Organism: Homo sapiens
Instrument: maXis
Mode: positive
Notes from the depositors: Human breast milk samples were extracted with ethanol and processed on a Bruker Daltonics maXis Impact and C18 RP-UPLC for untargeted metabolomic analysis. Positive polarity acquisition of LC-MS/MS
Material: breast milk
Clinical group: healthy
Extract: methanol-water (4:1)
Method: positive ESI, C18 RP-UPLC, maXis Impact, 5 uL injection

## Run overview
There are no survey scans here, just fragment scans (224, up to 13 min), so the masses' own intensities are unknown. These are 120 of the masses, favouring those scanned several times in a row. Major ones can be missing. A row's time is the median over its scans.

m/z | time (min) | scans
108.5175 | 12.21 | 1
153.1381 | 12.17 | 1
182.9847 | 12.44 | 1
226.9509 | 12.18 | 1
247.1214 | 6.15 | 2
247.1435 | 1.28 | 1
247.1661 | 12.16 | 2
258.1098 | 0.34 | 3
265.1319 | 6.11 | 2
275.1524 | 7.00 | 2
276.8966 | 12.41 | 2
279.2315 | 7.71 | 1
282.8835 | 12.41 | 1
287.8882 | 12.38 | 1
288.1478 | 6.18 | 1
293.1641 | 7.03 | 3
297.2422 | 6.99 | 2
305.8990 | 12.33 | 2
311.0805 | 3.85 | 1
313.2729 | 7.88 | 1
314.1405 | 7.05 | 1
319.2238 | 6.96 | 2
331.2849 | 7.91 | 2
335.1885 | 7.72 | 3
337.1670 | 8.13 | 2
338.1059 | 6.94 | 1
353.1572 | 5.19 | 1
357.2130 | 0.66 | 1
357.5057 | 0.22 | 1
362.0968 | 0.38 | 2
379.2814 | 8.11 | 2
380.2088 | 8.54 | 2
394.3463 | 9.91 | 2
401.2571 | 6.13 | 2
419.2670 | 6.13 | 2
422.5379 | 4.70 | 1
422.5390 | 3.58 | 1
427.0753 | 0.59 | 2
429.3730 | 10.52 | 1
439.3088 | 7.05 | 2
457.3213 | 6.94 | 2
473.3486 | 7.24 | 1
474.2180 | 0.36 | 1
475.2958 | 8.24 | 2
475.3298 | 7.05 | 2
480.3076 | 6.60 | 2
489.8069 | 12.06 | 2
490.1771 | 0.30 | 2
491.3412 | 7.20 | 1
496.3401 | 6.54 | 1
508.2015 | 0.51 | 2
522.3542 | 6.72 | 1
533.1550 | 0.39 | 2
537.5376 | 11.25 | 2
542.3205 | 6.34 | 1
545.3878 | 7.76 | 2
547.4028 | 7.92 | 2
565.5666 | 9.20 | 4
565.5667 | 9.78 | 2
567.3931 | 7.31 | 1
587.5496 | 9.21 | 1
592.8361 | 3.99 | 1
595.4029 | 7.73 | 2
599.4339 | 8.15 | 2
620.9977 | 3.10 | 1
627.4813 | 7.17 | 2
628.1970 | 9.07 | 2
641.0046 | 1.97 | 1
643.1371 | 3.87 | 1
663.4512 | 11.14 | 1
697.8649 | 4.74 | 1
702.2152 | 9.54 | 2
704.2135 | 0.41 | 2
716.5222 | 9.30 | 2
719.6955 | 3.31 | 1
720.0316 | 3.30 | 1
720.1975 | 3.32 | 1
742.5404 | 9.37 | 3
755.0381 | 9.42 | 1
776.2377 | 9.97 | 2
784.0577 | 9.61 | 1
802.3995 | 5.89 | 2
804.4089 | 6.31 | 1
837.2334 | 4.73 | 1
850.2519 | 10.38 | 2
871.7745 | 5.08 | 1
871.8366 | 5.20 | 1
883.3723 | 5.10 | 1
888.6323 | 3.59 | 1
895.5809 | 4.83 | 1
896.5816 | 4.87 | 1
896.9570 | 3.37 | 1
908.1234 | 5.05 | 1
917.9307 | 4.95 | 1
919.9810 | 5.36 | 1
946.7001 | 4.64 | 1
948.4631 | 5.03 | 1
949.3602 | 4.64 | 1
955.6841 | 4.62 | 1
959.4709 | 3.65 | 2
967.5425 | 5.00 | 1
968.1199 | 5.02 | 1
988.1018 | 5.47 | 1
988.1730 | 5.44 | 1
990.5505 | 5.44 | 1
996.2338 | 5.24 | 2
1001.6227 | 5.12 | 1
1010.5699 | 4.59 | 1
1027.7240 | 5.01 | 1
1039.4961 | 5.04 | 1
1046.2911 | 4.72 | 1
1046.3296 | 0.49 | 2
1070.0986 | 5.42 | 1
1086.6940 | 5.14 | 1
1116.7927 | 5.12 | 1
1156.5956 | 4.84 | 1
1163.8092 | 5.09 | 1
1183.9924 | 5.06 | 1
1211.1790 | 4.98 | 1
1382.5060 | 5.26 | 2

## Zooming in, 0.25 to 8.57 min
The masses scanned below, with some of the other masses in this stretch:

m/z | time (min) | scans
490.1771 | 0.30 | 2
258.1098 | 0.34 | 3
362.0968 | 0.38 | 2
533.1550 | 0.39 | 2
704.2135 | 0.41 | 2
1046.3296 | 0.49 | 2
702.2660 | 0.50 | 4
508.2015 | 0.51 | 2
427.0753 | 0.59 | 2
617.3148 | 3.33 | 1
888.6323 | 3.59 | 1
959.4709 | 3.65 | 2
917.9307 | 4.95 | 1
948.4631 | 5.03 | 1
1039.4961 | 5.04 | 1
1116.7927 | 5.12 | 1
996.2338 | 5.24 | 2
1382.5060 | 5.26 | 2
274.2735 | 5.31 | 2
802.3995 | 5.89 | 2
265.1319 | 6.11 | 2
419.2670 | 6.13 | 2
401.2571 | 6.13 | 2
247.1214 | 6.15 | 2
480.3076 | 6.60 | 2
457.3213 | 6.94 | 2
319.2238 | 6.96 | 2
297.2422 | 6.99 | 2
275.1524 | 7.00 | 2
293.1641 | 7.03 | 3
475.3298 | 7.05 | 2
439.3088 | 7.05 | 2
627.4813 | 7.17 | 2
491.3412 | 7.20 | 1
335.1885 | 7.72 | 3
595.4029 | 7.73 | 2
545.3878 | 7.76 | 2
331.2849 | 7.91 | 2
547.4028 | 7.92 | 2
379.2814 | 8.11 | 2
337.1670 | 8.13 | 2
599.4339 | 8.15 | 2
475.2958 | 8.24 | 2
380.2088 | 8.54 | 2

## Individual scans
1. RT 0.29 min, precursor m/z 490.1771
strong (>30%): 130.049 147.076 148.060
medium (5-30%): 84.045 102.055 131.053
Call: Probably not a sample metabolite as such: magnesium adduct ion, MgC17H30N4O11+. (p = 0.56)

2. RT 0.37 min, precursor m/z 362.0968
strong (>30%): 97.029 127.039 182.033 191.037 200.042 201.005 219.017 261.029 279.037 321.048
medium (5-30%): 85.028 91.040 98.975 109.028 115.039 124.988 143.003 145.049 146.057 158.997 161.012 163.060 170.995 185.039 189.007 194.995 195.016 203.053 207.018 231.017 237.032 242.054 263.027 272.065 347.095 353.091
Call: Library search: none. No confident formula. Precursor loses C6H12O6 to 182.033. Fragments with one fitting formula: 115.039 C5H7O3+, 109.028 C6H5O2+, 91.040 C3H7O3+, 85.028 C4H5O2+.

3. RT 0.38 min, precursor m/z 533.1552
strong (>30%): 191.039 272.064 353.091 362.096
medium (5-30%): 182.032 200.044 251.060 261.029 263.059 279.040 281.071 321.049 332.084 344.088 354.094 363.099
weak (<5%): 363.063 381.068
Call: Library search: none. Ranked ion formulas (unconfirmed): C20H29N4O11S+ 0.15. Precursor loses C6H12O6 to 353.091.

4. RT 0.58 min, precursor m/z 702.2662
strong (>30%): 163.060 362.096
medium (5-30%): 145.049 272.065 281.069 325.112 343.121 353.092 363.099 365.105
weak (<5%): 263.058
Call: Ion formula probably C24H48NO22+. This ion alone may not settle the call.

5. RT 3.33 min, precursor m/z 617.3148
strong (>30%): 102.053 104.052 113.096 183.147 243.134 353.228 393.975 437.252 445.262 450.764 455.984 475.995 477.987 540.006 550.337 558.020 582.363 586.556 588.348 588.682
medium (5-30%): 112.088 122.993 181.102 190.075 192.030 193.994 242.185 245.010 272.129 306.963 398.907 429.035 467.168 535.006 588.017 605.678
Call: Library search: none. No confident formula. Precursor loses C6H12O6 to 437.252. Fragments with one fitting formula: 113.096 C7H13O+.

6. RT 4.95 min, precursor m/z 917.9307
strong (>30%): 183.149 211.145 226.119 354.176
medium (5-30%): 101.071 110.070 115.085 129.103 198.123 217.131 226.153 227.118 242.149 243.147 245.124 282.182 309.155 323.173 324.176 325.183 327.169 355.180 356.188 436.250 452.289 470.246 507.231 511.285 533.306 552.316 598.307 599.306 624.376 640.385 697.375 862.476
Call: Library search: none. No confident formula. Fragments with one fitting formula: 110.070 C5H8N3+, 101.071 C4H9N2O+.

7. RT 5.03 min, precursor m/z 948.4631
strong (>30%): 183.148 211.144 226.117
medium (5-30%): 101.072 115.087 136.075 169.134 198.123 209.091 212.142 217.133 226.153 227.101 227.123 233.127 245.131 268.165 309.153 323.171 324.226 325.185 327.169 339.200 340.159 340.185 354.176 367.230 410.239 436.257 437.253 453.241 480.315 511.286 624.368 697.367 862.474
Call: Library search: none. No confident formula. Fragments with one fitting formula: 169.134 C9H17N2O+, 115.087 C5H11N2O+, 101.072 C4H9N2O+.

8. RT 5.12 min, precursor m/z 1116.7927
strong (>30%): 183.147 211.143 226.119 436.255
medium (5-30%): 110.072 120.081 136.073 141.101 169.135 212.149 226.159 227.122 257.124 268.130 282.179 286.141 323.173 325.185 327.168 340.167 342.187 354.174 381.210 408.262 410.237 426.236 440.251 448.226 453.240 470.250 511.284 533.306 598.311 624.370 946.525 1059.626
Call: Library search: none. No confident formula. Fragments with one fitting formula: 120.081 C8H10N+.

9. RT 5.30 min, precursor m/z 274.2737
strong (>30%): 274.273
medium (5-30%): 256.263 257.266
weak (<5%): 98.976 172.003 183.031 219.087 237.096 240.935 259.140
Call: Composition C16H36NO2+; not identified further.

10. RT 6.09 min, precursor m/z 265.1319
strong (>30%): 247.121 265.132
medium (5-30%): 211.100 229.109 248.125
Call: Ion formula probably C17H17N2O+. A better scan would help confirm this.

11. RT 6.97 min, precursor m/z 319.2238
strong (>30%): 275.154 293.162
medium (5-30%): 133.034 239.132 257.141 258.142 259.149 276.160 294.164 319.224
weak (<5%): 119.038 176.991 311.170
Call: Composition C18H32NaO3+; not identified further. This ion alone may not settle the call. Much of the strong signal is not assigned to this ion.

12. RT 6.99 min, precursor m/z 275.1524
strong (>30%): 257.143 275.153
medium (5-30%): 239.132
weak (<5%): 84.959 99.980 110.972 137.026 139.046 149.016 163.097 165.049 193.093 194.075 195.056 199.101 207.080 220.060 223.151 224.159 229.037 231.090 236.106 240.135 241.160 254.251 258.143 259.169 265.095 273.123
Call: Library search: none. No confident formula. Precursor loses H2O to 257.143, 2 H2O to 239.132.

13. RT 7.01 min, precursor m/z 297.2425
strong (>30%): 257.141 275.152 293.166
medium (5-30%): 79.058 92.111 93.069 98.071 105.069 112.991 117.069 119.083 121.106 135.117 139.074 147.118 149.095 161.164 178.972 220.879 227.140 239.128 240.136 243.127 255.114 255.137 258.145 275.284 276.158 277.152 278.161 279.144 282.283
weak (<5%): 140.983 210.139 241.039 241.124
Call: Composition C18H33O3+; not identified further. A better scan would help confirm this. Much of the strong signal is not assigned to this ion.

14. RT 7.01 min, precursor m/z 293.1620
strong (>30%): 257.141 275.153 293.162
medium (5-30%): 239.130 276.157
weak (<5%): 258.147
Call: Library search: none. No confident formula. Precursor loses 2 H2O to 257.141, 3 H2O to 239.130.

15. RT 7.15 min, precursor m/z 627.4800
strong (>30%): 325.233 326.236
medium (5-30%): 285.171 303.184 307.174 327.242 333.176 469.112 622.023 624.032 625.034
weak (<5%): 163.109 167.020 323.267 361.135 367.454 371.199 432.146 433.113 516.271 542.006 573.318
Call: Ion formula probably C34H68NaO8+. A better scan would help confirm this. (p = 0.74).
Peaks:
  163.109 C9H16NaO+
  307.174 C14H27O7+
  325.233 C17H34NaO4+

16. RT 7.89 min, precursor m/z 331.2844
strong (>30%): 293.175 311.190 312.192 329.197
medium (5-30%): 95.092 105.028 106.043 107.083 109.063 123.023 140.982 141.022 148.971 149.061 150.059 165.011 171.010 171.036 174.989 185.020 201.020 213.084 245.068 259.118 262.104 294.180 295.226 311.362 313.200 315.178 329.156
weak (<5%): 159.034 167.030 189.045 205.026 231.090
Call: Composition C19H39O4+; not identified further. A better scan would help confirm this. Much of the strong signal is not assigned to this ion.

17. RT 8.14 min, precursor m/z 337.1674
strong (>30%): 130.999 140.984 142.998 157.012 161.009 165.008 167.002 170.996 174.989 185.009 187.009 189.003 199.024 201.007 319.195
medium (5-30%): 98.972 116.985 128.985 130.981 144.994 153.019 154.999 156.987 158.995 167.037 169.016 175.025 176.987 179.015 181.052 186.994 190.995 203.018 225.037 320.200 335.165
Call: Likely metal adduct ion. A better scan would help confirm this. (p = 0.70)

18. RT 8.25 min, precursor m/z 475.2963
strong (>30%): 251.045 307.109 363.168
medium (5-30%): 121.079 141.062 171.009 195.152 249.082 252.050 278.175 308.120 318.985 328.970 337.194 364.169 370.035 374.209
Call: Tentatively bis(2,4-ditert-butylphenyl) hydrogen phosphate, CC(C)(C)c1ccc(OP(=O)(O)Oc2ccc(C(C)(C)C)cc2C(C)(C)C)c(C(C)(C)C)c1 (C28H43O4P, [M+H]+). (p = 0.54). Class: Organic phosphoric acids and derivatives. A better scan would help confirm this.
Peaks:
  251.045 C12H12O4P+
  307.109 C16H20O4P+
  337.194 C19H30O3P+
Candidates for C28H43O4P [M+H]+, with the chance of each:
  bis(2,4-ditert-butylphenyl) hydrogen phosphate, CC(C)(C)c1ccc(OP(=O)(O)Oc2ccc(C(C)(C)C)cc2C(C)(C)C)c(C(C)(C)C)c1 (0.54)
  other (0.46)

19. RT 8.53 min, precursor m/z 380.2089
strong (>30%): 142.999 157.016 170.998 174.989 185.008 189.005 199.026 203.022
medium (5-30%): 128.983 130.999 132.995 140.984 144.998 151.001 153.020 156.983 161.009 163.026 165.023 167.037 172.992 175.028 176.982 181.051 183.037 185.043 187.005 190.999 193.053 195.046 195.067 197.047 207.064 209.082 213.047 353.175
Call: Likely metal adduct ion. (p = 0.60)

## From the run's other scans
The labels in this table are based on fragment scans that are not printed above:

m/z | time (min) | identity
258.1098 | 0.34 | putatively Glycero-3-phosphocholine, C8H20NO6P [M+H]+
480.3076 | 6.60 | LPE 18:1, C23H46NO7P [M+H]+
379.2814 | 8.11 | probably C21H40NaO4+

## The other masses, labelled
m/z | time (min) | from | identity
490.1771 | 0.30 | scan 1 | probably a magnesium adduct ion
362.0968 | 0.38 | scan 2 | unknown
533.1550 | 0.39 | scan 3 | unknown
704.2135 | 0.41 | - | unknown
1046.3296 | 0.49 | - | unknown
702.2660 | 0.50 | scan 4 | tentatively C24H48NO22+
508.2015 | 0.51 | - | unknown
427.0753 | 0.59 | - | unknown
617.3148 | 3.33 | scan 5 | unknown
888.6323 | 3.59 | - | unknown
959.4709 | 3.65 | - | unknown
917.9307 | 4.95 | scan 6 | unknown
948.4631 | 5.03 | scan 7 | unknown
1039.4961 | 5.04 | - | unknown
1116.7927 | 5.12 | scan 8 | unknown
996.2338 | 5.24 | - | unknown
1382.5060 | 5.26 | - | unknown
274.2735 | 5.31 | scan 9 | probably C16H36NO2+
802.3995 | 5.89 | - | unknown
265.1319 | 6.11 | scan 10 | tentatively C17H17N2O+
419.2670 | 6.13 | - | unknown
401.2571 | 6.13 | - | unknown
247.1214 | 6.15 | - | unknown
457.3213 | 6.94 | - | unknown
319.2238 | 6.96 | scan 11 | probably C18H32NaO3+ (the spectrum may be mixed)
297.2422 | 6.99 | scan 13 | probably C18H33O3+ (the spectrum may be mixed)
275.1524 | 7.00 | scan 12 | unknown
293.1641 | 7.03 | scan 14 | unknown
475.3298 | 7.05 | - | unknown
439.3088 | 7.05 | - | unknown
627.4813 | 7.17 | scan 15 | tentatively C34H68NaO8+
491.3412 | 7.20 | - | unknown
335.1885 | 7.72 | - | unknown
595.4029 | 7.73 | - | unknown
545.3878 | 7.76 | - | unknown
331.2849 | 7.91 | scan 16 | probably C19H39O4+ (the spectrum may be mixed)
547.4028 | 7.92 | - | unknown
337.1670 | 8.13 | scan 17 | probably a metal adduct ion
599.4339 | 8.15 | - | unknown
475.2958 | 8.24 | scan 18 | tentatively bis(2,4-ditert-butylphenyl) hydrogen phosphate, C28H43O4P [M+H]+, usually a lab contaminant
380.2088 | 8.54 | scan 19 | probably a metal adduct ion